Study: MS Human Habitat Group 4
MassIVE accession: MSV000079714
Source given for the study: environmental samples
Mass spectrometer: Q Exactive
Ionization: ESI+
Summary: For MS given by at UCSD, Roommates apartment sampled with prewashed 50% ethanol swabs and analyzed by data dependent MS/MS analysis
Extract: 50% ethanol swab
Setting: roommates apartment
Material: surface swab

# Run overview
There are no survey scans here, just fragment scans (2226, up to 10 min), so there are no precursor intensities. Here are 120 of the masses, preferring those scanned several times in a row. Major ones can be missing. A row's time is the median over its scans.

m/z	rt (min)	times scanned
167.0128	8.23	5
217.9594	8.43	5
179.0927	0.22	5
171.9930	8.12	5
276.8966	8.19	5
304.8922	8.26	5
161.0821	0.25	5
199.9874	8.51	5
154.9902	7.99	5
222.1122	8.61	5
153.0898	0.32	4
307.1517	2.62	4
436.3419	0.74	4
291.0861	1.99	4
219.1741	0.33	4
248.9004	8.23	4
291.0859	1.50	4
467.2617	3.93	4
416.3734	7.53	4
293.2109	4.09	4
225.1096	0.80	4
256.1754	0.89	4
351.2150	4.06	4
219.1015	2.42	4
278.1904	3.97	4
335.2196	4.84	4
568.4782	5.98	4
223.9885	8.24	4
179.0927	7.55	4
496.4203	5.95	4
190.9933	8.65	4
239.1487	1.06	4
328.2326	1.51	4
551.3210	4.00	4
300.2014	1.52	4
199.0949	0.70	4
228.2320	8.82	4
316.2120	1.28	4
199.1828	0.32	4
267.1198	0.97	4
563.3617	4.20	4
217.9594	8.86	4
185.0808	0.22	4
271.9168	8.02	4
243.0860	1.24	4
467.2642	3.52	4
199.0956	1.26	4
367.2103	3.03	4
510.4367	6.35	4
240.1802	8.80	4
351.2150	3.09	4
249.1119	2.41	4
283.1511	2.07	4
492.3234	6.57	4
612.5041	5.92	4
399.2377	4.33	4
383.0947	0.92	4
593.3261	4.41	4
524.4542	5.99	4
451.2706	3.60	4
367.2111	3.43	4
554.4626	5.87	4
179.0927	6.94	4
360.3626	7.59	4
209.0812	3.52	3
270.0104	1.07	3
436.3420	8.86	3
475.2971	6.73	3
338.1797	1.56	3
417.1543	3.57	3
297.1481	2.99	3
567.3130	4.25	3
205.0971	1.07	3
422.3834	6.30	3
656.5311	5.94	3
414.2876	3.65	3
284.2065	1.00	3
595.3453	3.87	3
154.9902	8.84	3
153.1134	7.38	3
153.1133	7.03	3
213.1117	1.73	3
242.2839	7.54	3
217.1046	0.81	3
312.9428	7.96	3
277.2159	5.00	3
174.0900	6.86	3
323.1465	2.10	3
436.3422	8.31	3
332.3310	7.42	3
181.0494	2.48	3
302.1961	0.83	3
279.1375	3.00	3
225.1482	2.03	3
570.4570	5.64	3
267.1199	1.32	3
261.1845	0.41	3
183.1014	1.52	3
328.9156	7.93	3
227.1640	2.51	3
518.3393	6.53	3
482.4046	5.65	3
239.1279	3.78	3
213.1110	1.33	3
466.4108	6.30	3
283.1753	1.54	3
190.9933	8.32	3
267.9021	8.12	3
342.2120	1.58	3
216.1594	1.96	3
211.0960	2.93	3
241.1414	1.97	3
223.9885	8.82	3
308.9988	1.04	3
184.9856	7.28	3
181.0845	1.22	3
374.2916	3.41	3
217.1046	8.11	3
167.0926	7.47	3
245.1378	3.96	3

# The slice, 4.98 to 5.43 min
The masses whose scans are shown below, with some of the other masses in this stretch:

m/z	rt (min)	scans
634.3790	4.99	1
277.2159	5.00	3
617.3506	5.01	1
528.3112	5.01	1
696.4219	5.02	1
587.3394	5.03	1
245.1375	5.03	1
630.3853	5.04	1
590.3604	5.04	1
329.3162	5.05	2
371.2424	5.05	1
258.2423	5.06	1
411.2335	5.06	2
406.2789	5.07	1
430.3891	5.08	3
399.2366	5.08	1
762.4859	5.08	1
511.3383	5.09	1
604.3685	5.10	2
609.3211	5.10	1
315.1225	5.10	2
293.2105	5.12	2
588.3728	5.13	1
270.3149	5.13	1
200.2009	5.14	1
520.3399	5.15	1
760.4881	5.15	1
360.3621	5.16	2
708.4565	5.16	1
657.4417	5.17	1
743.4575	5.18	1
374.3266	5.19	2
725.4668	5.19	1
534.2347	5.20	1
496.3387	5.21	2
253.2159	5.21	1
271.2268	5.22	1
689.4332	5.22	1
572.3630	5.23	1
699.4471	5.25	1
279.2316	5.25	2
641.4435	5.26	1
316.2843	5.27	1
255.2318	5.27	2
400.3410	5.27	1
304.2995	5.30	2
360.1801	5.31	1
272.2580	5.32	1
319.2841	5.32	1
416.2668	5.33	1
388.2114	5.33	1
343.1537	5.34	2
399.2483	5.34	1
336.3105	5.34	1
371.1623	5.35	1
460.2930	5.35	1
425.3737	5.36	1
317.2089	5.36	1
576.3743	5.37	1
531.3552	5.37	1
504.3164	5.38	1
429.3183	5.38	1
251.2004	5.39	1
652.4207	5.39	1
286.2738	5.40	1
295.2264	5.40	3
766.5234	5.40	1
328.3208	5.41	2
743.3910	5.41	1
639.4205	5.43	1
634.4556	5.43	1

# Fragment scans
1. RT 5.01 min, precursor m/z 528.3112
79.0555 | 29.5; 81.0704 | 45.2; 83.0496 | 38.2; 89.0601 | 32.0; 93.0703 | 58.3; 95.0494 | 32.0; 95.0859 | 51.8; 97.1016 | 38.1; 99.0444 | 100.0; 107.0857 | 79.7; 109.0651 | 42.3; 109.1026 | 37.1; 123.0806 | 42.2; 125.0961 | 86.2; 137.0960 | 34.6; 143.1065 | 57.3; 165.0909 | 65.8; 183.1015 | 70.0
Fragments with one fitting formula: 125.0961 C8H13O+, 123.0806 C8H11O+, 109.0651 C7H9O+, 107.0857 C8H11+, 99.0444 C5H7O2+, 97.1016 C7H13+, 95.0859 C7H11+, 95.0494 C6H7O+, 93.0703 C7H9+, 89.0601 C4H9O2+, 83.0496 C5H7O+, 81.0704 C6H9+.

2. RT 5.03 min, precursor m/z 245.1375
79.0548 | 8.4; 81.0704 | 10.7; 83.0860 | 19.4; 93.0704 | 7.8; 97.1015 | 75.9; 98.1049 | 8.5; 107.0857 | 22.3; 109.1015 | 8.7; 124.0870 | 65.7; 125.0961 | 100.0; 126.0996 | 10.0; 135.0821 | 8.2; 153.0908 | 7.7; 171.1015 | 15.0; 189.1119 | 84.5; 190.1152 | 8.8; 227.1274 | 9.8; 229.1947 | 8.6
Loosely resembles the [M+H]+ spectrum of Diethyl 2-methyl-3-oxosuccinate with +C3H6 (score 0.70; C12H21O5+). Tentative formulas, best first: C12H21O5+ 0.85. Top candidate: [M+H]+ of C12H20O5. If C12H21O5+: peaks explained: 227.1274 C12H19O4+, 189.1119 C9H17O4+, 171.1015 C9H15O3+, 153.0908 C9H13O2+, 125.0961 C8H13O+, 109.1015 C8H13+, 107.0857 C8H11+, 97.1015 C7H13+, 93.0704 C7H9+, 83.0860 C6H11+, 81.0704 C6H9+, 79.0548 C6H7+. Mass differences fit C6H10O5 to 83.0860.

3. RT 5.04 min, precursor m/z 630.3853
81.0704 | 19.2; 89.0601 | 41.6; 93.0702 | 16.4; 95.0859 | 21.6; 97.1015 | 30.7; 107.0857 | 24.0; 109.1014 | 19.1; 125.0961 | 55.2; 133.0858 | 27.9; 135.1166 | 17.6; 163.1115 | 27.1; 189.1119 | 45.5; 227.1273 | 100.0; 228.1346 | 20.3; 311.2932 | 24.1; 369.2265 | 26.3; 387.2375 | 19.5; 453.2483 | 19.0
C32H56NO11+; most likely C32H52O11 as [M+NH4]+. No structure assigned. Confidence 0.74.
Peak formulas, by exact mass:
- 81.0704: C6H9+
- 89.0601: C4H9O2+
- 93.0702: C7H9+
- 95.0859: C7H11+
- 97.1015: C7H13+
- 107.0857: C8H11+
- 109.1014: C8H13+
- 125.0961: C8H13O+
- 133.0858: C6H13O3+
- 135.1166: C10H15+
- 163.1115: C11H15O+
- 189.1119: C9H17O4+
- 227.1273: C12H19O4+
- 369.2265: C20H33O6+
- 387.2375: C20H35O7+
- 453.2483: C24H37O8+

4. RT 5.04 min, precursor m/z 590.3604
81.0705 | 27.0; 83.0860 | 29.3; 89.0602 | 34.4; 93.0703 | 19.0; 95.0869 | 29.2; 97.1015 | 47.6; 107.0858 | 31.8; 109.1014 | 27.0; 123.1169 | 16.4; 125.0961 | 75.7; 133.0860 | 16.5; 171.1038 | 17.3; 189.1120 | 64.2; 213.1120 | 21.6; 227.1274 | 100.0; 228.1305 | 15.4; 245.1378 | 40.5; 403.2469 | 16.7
Fragments with one fitting formula: 133.0860 C6H13O3+, 125.0961 C8H13O+, 123.1169 C9H15+, 109.1014 C8H13+, 107.0858 C8H11+, 97.1015 C7H13+, 93.0703 C7H9+, 89.0602 C4H9O2+, 83.0860 C6H11+, 81.0705 C6H9+.

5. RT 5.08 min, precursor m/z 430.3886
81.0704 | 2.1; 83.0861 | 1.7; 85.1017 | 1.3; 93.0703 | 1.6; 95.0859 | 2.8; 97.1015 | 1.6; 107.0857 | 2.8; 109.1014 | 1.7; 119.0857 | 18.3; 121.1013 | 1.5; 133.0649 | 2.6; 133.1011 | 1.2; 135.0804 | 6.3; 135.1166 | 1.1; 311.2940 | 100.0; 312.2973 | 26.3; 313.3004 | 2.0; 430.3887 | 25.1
Tentatively bis(2-hydroxyethyl)-methyl-(2-octadecanoyloxyethyl)azanium, CCCCCCCCCCCCCCCCCC(=O)OCC[N+](C)(CCO)CCO or a related isomer (C25H52NO4, [M]+). Confidence 0.60.
Peak formulas, by exact mass:
- 119.0857: C9H11+
- 135.0804: C9H11O+
- 311.2940: C20H39O2+
- 430.3887: C25H52NO4+ precursor

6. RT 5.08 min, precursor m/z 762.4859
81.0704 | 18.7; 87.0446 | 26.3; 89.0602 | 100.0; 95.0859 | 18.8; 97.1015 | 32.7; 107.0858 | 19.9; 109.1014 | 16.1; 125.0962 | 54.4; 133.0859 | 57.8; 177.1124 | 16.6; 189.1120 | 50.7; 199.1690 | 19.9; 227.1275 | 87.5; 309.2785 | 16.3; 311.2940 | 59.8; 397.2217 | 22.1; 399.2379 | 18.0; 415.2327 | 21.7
Fragments with one fitting formula: 133.0859 C6H13O3+, 125.0962 C8H13O+, 109.1014 C8H13+, 107.0858 C8H11+, 97.1015 C7H13+, 95.0859 C7H11+, 89.0602 C4H9O2+, 87.0446 C4H7O2+, 81.0704 C6H9+.

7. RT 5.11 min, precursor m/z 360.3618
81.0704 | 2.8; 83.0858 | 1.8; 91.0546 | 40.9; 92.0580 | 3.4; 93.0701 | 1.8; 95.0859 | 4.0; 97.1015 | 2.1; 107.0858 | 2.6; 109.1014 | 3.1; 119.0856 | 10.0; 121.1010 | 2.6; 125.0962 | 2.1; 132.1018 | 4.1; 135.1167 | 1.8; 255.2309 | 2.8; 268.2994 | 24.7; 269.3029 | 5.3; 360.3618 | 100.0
Likely Cetalkonium, CCCCCCCCCCCCCCCC[N+](C)(C)Cc1ccccc1 or a close isomer (C25H46N, [M]+). Confidence 0.79.
Peak formulas, by exact mass:
- 81.0704: C6H9+
- 83.0858: C6H11+
- 91.0546: C7H7+
- 93.0701: C7H9+
- 95.0859: C7H11+
- 97.1015: C7H13+
- 107.0858: C8H11+
- 109.1014: C8H13+
- 119.0856: C9H11+
- 121.1010: C9H13+
- 135.1167: C10H15+
- 268.2994: C18H38N+ (C7H8 lost)
- 360.3618: C25H46N+ precursor

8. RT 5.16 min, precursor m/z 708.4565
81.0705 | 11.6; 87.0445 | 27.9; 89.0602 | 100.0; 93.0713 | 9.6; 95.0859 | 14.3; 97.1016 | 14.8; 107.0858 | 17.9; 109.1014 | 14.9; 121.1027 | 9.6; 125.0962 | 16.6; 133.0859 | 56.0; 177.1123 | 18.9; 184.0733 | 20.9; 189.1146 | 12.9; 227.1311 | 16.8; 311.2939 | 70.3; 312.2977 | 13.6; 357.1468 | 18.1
Fragments with one fitting formula: 133.0859 C6H13O3+, 125.0962 C8H13O+, 109.1014 C8H13+, 107.0858 C8H11+, 97.1016 C7H13+, 95.0859 C7H11+, 89.0602 C4H9O2+, 87.0445 C4H7O2+, 81.0705 C6H9+.

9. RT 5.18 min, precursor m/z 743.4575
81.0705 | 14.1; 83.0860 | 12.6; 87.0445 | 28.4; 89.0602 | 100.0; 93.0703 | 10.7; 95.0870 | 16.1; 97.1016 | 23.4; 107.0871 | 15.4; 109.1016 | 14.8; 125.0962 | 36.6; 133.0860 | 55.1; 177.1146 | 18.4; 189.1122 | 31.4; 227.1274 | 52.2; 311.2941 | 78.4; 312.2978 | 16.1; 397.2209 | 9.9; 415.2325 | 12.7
Tentative composition C39H67O13+. This ion alone may not settle the call. Confidence 0.70.
Peak formulas, by exact mass:
- 81.0705: C6H9+
- 83.0860: C6H11+
- 87.0445: C4H7O2+
- 89.0602: C4H9O2+
- 93.0703: C7H9+
- 97.1016: C7H13+
- 109.1016: C8H13+
- 125.0962: C8H13O+
- 133.0860: C6H13O3+
- 189.1122: C9H17O4+
- 227.1274: C12H19O4+
- 311.2941: C20H39O2+
- 397.2209: C21H33O7+
- 415.2325: C21H35O8+

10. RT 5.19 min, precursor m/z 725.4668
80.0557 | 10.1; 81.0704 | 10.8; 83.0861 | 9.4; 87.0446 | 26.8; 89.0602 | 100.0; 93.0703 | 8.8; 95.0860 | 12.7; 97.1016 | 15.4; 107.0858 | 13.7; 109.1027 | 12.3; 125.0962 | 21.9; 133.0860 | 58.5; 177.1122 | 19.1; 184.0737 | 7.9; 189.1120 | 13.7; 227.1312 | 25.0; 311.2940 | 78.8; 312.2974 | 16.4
Fragments with one fitting formula: 133.0860 C6H13O3+, 125.0962 C8H13O+, 107.0858 C8H11+, 97.1016 C7H13+, 95.0860 C7H11+, 93.0703 C7H9+, 89.0602 C4H9O2+, 87.0446 C4H7O2+, 83.0861 C6H11+, 81.0704 C6H9+.

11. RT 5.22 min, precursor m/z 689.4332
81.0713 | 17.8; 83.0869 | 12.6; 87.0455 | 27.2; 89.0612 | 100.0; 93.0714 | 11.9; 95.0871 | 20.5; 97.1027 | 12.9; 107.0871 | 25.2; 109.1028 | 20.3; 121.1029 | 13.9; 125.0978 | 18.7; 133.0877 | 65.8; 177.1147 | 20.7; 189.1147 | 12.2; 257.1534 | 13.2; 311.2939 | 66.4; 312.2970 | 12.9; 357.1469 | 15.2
Tentative composition C32H65O15+. The call may need more than this one scan. Much of the strong signal is not assigned to this ion.

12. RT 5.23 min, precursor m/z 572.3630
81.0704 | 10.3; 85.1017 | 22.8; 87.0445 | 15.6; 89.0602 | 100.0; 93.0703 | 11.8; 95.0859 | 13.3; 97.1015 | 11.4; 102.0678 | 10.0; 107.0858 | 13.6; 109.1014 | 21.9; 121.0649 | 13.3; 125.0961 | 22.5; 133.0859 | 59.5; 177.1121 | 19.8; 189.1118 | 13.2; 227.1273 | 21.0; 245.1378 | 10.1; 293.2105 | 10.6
Tentative formulas, best first: C26H54NO12+ 0.80. Top candidate: [M+NH4]+ of C26H50O12. If C26H54NO12+: assigned product ions: 293.2105 C18H29O3+, 245.1378 C12H21O5+, 227.1273 C12H19O4+, 189.1118 C9H17O4+, 177.1121 C8H17O4+, 133.0859 C6H13O3+, 125.0961 C8H13O+, 121.0649 C8H9O+, 109.1014 C8H13+, 107.0858 C8H11+, 97.1015 C7H13+, 95.0859 C7H11+, 93.0703 C7H9+, 89.0602 C4H9O2+, 87.0445 C4H7O2+, 85.1017 C6H13+, 81.0704 C6H9+.

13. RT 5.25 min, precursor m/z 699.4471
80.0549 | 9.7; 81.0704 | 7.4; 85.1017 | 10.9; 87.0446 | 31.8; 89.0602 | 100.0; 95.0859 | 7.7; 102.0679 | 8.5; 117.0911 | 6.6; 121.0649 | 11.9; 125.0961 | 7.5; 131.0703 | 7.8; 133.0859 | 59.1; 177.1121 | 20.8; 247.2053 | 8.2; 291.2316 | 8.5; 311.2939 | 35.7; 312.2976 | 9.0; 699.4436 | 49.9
Tentative formulas, best first: C41H63O9+ 0.52. Top candidate: [M+H]+ of C41H62O9. If C41H63O9+: peaks explained: 311.2939 C20H39O2+, 291.2316 C19H31O2+, 247.2053 C17H27O+, 131.0703 C6H11O3+, 125.0961 C8H13O+, 121.0649 C8H9O+, 117.0911 C6H13O2+, 95.0859 C7H11+, 87.0446 C4H7O2+, 85.1017 C6H13+, 81.0704 C6H9+.

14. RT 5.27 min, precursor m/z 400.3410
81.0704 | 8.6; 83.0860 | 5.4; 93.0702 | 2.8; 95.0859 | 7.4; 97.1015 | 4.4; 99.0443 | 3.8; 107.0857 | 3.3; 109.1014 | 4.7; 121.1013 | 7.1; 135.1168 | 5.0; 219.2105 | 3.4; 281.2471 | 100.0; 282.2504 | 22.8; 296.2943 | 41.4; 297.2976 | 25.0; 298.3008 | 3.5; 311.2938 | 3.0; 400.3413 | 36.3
Tentative composition C23H46NO4+. Confidence 0.51.
Peak formulas, by exact mass:
- 81.0704: C6H9+
- 83.0860: C6H11+
- 95.0859: C7H11+
- 97.1015: C7H13+
- 109.1014: C8H13+
- 121.1013: C9H13+
- 135.1168: C10H15+
- 281.2471: C18H33O2+
- 296.2943: C19H38NO+
- 400.3413: C23H46NO4+ precursor

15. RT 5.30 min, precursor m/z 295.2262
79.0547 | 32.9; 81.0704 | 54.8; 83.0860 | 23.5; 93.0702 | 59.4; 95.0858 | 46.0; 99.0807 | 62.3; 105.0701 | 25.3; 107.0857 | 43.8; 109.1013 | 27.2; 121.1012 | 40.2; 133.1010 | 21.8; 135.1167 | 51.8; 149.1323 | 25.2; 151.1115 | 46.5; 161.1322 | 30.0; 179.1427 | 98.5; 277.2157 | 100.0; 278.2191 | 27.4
[M+H]+ of FA 18:3;O, C18H30O3; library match, given at the level the spectrum supports. Only the carbons, unsaturation and extra oxygens of the chain are known.
Peak formulas, by exact mass:
- 79.0547: C6H7+
- 81.0704: C6H9+
- 83.0860: C6H11+
- 93.0702: C7H9+
- 95.0858: C7H11+
- 99.0807: C6H11O+
- 105.0701: C8H9+
- 107.0857: C8H11+
- 109.1013: C8H13+
- 121.1012: C9H13+
- 133.1010: C10H13+
- 135.1167: C10H15+
- 149.1323: C11H17+
- 151.1115: C10H15O+
- 161.1322: C12H17+
- 179.1427: C12H19O+
- 277.2157: C18H29O2+ (H2O lost)

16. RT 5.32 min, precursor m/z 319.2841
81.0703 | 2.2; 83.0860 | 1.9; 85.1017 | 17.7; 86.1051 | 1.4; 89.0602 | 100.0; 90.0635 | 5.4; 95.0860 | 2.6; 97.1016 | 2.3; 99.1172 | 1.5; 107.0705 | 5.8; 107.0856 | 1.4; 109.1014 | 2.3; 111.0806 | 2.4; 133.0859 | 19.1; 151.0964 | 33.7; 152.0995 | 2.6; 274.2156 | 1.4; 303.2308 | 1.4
Level 3: C18H38O4 | [M+H]+ | Triethylene Glycol Monododecyl Ether or isomer | CCCCCCCCCCCCOCCOCCOCCO The spectrum does not place double bonds or branches.
Peak formulas, by exact mass:
- 85.1017: C6H13+
- 97.1016: C7H13+
- 99.1172: C7H15+
- 107.0705: C4H11O3+
- 151.0964: C6H15O4+

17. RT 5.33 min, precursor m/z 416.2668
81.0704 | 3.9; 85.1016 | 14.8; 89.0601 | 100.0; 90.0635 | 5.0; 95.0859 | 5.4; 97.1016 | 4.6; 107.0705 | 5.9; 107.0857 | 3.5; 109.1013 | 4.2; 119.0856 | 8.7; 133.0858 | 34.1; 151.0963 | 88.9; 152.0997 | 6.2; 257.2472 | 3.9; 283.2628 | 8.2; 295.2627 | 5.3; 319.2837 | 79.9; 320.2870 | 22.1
Tentatively 2-[2-(2-dodecoxyethoxy)ethoxy]ethyl hydrogen sulfate, CCCCCCCCCCCCOCCOCCOCCOS(=O)(=O)O or a related isomer (C18H38O7S, [M+NH4]+). Confidence 0.70.
Peak formulas, by exact mass:
- 85.1016: C6H13+
- 89.0601: C4H9O2+
- 95.0859: C7H11+
- 97.1016: C7H13+
- 107.0705: C4H11O3+
- 109.1013: C8H13+
- 119.0856: C9H11+
- 133.0858: C6H13O3+
- 151.0963: C6H15O4+
- 319.2837: C18H39O4+ (H3NO3S lost)

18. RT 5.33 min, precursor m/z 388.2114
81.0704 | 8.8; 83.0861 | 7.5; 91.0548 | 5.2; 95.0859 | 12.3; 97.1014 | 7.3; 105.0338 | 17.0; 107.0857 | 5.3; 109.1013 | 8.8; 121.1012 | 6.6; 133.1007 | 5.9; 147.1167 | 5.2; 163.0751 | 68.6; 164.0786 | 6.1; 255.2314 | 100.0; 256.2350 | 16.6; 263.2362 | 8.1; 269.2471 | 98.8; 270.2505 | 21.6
C22H30NO5+; most likely C22H26O5 as [M+NH4]+. No structure assigned. Much of the strong signal is not assigned to this ion.

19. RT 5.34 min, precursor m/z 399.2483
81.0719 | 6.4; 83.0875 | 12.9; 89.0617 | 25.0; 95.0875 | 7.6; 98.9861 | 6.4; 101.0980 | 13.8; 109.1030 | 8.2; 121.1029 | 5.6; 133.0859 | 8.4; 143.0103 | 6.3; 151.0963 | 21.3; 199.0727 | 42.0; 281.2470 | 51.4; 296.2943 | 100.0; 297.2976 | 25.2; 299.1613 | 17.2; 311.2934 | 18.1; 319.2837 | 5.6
Ion formula C18H40O7P+; adduct and structure open. A better scan would help confirm this.

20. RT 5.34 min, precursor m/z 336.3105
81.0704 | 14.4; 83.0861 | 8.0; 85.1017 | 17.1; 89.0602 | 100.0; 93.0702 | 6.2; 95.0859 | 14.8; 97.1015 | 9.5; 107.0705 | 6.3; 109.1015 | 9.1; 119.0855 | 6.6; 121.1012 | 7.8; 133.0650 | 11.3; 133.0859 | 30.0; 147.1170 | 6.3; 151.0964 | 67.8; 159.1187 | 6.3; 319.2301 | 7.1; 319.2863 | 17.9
Appears at about the same time as scan 16, and together they fit one molecule, C18H38O4, as [M+H]+ there and [M+NH4]+ here. Tentatively Triethylene Glycol Monododecyl Ether, CCCCCCCCCCCCOCCOCCOCCO or a related isomer (C18H38O4, [M+NH4]+). Confidence 0.56.
Peak formulas, by exact mass:
- 81.0704: C6H9+
- 83.0861: C6H11+
- 85.1017: C6H13+
- 93.0702: C7H9+
- 95.0859: C7H11+
- 97.1015: C7H13+
- 107.0705: C4H11O3+
- 109.1015: C8H13+
- 119.0855: C9H11+
- 121.1012: C9H13+
- 147.1170: C11H15+
- 151.0964: C6H15O4+

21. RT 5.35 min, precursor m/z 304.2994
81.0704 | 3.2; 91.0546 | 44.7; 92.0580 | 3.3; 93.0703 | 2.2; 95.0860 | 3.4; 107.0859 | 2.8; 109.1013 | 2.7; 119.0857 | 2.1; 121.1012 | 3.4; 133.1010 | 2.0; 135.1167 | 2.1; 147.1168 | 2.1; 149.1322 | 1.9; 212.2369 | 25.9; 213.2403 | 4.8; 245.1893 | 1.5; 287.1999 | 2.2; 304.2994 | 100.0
Tentatively Benzododecinium, CCCCCCCCCCCC[N+](C)(C)Cc1ccccc1 or a related isomer (C21H38N, [M]+). Confidence 0.66.
Peak formulas, by exact mass:
- 81.0704: C6H9+
- 91.0546: C7H7+
- 93.0703: C7H9+
- 95.0860: C7H11+
- 107.0859: C8H11+
- 109.1013: C8H13+
- 119.0857: C9H11+
- 121.1012: C9H13+
- 133.1010: C10H13+
- 135.1167: C10H15+
- 147.1168: C11H15+
- 149.1322: C11H17+
- 212.2369: C14H30N+ (C7H8 lost)
- 304.2994: C21H38N+ precursor

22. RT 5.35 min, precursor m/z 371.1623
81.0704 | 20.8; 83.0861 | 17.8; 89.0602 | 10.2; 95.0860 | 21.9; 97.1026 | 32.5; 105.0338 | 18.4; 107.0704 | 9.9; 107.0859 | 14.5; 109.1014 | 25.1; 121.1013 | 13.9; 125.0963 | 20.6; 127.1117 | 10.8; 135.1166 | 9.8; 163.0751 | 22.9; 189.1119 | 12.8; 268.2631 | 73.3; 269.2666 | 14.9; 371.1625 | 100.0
Fragments with one fitting formula: 135.1166 C10H15+, 127.1117 C8H15O+, 125.0963 C8H13O+, 121.1013 C9H13+, 109.1014 C8H13+, 107.0859 C8H11+, 107.0704 C4H11O3+, 95.0860 C7H11+, 89.0602 C4H9O2+, 83.0861 C6H11+, 81.0704 C6H9+.

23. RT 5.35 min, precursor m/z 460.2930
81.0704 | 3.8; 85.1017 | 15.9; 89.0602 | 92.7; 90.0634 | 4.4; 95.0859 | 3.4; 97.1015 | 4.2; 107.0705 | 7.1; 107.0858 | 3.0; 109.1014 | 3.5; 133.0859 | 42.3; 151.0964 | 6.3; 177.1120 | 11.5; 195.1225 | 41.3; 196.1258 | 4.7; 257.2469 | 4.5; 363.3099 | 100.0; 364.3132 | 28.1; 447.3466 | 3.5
Tentatively CCCCCCCCCCCCOCCOCCOCCOCCOS(=O)(=O)O or a related isomer (C20H42O8S, [M+NH4]+). A better scan would help confirm this. Confidence 0.67.
Peak formulas, by exact mass:
- 85.1017: C6H13+
- 89.0602: C4H9O2+
- 97.1015: C7H13+
- 107.0705: C4H11O3+
- 133.0859: C6H13O3+
- 151.0964: C6H15O4+
- 177.1120: C8H17O4+
- 195.1225: C8H19O5+
- 257.2469: C16H33O2+
- 363.3099: C20H43O5+ (H3NO3S lost)

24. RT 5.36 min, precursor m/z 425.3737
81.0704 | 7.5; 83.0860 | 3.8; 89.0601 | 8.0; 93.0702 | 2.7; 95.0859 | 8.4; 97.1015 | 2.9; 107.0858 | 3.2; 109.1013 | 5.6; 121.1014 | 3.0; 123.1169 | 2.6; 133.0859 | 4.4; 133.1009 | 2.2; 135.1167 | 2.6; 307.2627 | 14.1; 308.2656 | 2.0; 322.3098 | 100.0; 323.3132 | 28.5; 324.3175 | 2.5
Tentatively CCCCCCCCC=CCCCCCCCC(=O)NCCC[N+](C)(C)CC(=O)[O-] or a related isomer (C25H48N2O3, [M+H]+). Confidence 0.60.
Peak formulas, by exact mass:
- 81.0704: C6H9+
- 95.0859: C7H11+
- 109.1013: C8H13+
- 307.2627: C20H35O2+
- 322.3098: C21H40NO+

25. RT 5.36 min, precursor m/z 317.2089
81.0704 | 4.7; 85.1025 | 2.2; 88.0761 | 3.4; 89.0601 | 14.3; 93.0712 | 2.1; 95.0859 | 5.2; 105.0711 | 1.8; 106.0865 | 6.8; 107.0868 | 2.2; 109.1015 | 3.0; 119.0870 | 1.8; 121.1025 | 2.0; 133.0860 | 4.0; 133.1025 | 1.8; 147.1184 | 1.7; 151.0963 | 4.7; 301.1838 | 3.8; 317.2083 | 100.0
Elutes with scan 15, and the two masses fit one molecule, C18H30O3, as [M+H]+ there and [M+Na]+ here. So this ion is probably C18H30NaO3+.

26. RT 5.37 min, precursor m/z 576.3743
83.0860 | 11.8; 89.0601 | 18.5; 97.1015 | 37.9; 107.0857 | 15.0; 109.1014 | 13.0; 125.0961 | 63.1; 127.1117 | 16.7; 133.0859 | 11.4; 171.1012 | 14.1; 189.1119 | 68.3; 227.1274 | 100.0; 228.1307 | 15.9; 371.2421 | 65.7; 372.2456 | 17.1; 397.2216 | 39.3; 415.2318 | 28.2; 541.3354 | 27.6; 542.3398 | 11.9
Tentative composition C29H54NO10+.
Peak formulas, by exact mass:
- 83.0860: C6H11+
- 89.0601: C4H9O2+
- 97.1015: C7H13+
- 107.0857: C8H11+
- 109.1014: C8H13+
- 125.0961: C8H13O+
- 127.1117: C8H15O+
- 133.0859: C6H13O3+
- 171.1012: C9H15O3+
- 189.1119: C9H17O4+
- 227.1274: C12H19O4+
- 371.2421: C20H35O6+
- 415.2318: C21H35O8+
- 541.3354: C29H49O9+ (H2O + NH3 lost)

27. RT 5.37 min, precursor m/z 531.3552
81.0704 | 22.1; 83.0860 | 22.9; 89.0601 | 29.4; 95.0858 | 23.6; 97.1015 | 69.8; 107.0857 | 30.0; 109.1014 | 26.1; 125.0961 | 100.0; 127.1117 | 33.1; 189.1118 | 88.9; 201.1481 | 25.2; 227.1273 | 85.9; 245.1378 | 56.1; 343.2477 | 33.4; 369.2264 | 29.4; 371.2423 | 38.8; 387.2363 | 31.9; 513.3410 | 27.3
Tentative composition C28H51O9+.
Peak formulas, by exact mass:
- 81.0704: C6H9+
- 83.0860: C6H11+
- 89.0601: C4H9O2+
- 95.0858: C7H11+
- 97.1015: C7H13+
- 107.0857: C8H11+
- 109.1014: C8H13+
- 125.0961: C8H13O+
- 127.1117: C8H15O+
- 189.1118: C9H17O4+
- 201.1481: C11H21O3+
- 227.1273: C12H19O4+
- 245.1378: C12H21O5+
- 343.2477: C19H35O5+
- 369.2264: C20H33O6+
- 371.2423: C20H35O6+
- 387.2363: C20H35O7+
- 513.3410: C28H49O8+ (H2O lost)

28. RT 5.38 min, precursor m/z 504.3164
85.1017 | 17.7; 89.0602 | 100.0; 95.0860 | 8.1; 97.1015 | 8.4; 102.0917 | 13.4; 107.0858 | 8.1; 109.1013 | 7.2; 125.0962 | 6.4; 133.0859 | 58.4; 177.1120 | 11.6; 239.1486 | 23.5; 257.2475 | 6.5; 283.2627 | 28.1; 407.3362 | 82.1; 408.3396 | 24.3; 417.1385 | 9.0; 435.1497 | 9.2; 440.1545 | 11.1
Likely C12-alkyl-5-ethoxy-sulfate, CCCCCCCCCCCCOCCOCCOCCOCCOCCOS(=O)(=O)O or a close isomer (C22H46O9S, [M+NH4]+). Confidence 0.70. Class: Organic sulfuric acids and derivatives.
Peak formulas, by exact mass:
- 85.1017: C6H13+
- 89.0602: C4H9O2+
- 95.0860: C7H11+
- 97.1015: C7H13+
- 107.0858: C8H11+
- 109.1013: C8H13+
- 125.0962: C8H13O+
- 133.0859: C6H13O3+
- 177.1120: C8H17O4+
- 239.1486: C10H23O6+
- 257.2475: C16H33O2+
- 407.3362: C22H47O6+ (H3NO3S lost)

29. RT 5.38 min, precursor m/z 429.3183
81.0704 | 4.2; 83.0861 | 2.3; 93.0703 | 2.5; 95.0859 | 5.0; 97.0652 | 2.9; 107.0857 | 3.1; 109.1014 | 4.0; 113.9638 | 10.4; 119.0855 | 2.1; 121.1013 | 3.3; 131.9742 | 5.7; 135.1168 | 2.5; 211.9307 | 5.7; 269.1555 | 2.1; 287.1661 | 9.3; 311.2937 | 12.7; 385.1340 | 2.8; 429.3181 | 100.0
C22H46NaO6+; most likely C22H46O6 as [M+Na]+. No structure assigned. Confidence 0.87. Class: Organooxygen compounds. This ion alone may not settle the call.
Peak formulas, by exact mass:
- 81.0704: C6H9+
- 83.0861: C6H11+
- 93.0703: C7H9+
- 95.0859: C7H11+
- 97.0652: C6H9O+
- 107.0857: C8H11+
- 109.1014: C8H13+
- 119.0855: C9H11+
- 121.1013: C9H13+
- 135.1168: C10H15+
- 311.2937: C20H39O2+
- 429.3181: C22H46NaO6+ precursor

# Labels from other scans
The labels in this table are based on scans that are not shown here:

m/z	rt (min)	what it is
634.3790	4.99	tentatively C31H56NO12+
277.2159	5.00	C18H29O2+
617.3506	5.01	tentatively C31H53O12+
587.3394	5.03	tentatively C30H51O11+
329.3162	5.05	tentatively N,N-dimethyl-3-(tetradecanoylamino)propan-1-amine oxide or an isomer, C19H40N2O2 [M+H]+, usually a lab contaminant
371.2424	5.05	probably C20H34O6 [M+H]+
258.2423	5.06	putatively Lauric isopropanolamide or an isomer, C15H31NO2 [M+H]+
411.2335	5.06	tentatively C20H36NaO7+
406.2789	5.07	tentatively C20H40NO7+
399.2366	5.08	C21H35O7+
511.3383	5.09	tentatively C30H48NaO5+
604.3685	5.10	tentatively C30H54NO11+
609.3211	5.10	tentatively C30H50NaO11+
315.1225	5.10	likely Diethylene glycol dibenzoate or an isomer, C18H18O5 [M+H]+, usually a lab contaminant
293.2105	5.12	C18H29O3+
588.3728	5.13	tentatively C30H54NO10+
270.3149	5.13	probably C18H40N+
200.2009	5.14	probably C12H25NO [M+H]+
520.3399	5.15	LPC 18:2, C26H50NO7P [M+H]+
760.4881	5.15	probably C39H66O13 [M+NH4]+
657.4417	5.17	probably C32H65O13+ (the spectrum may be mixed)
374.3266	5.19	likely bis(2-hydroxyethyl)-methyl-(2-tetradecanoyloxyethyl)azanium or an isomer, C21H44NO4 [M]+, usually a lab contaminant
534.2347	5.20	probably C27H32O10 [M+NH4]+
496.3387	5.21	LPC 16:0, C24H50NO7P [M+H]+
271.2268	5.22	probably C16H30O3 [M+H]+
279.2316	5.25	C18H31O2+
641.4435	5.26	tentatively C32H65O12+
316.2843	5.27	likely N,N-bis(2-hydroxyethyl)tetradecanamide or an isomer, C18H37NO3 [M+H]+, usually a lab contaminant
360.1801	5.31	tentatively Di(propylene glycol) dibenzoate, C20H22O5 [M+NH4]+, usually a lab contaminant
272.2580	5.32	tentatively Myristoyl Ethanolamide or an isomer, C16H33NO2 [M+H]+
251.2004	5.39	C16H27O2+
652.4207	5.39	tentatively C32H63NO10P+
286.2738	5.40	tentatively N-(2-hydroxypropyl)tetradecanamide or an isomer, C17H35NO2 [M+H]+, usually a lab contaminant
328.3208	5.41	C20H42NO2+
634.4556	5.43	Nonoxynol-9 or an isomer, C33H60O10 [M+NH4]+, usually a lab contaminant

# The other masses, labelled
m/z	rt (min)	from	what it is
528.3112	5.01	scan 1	unassigned
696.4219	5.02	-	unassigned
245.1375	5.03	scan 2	unassigned
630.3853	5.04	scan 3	probably C32H52O11 [M+NH4]+
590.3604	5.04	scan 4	unassigned
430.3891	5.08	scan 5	tentatively bis(2-hydroxyethyl)-methyl-(2-octadecanoyloxyethyl)azanium or an isomer, C25H52NO4 [M]+, usually a lab contaminant
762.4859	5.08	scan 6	unassigned
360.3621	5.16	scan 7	likely Cetalkonium or an isomer, C25H46N [M]+, usually a lab contaminant
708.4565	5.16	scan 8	unassigned
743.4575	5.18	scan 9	tentatively C39H67O13+
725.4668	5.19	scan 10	unassigned
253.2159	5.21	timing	probably [M+H-H2O]+ of the molecule that gives 271.2268 (C16H30O3)
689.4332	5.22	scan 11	tentatively C32H65O15+ (the spectrum may be mixed)
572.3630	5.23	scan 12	unassigned
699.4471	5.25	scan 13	unassigned
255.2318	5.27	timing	probably [M+H-NH3]+ of the molecule that gives 272.2580 (tentatively Myristoyl Ethanolamide or an isomer)
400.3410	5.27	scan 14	tentatively C23H46NO4+
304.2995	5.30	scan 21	tentatively Benzododecinium or an isomer, C21H38N [M]+, usually a lab contaminant
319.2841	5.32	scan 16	tentatively Triethylene Glycol Monododecyl Ether or an isomer, C18H38O4 [M+H]+, usually a lab contaminant
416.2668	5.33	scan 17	tentatively 2-[2-(2-dodecoxyethoxy)ethoxy]ethyl hydrogen sulfate or an isomer, C18H38O7S [M+NH4]+, usually a lab contaminant
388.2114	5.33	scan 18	probably C22H26O5 [M+NH4]+ (the spectrum may be mixed)
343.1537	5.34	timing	probably [M+H]+ of the molecule that gives 360.1801 (tentatively Di(propylene glycol) dibenzoate), usually a lab contaminant
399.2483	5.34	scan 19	probably C18H40O7P+
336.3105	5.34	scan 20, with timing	probably [M+NH4]+ of the molecule that gives 319.2841 (tentatively Triethylene Glycol Monododecyl Ether or an isomer), usually a lab contaminant
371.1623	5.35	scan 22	unassigned
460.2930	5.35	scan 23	tentatively CCCCCCCCCCCCOCCOCCOCCOCCOS(=O)(=O)O or an isomer, C20H42O8S [M+NH4]+, usually a lab contaminant
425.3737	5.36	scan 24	tentatively CCCCCCCCC=CCCCCCCCC(=O)NCCC[N+](C)(C)CC(=O)[O-] or an isomer, C25H48N2O3 [M+H]+, usually a lab contaminant
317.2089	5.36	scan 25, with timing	probably [M+Na]+ of the molecule that gives 295.2264 (putatively FA 18:3;O)
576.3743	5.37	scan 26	tentatively C29H54NO10+
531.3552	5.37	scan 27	tentatively C28H51O9+
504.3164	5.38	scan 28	likely C12-alkyl-5-ethoxy-sulfate or an isomer, C22H46O9S [M+NH4]+, usually a lab contaminant
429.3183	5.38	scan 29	probably C22H46O6 [M+Na]+
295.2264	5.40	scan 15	putatively FA 18:3;O, C18H30O3 [M+H]+
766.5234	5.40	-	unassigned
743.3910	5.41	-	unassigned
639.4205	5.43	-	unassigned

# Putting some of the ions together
- At 5.22 min, 2 masses probably come from one molecule, C16H30O3: 271.2268 [M+H]+ and 253.2159 [M+H-H2O]+.
- At 5.31 min, 2 masses probably come from one molecule, tentatively Di(propylene glycol) dibenzoate (C20H22O5), usually a lab contaminant: 360.1801 [M+NH4]+ and 343.1537 [M+H]+.
- At 5.32 min, 2 masses probably come from one molecule, tentatively Myristoyl Ethanolamide or an isomer (C16H33NO2): 272.2580 [M+H]+ and 255.2318 [M+H-NH3]+.
- At 5.32 min, 2 masses probably come from one molecule, tentatively Triethylene Glycol Monododecyl Ether or an isomer (C18H38O4), usually a lab contaminant: 319.2841 [M+H]+ and 336.3105 [M+NH4]+.
- At 5.40 min, 2 masses probably come from one molecule, putatively FA 18:3;O (C18H30O3): 295.2264 [M+H]+ and 317.2089 [M+Na]+.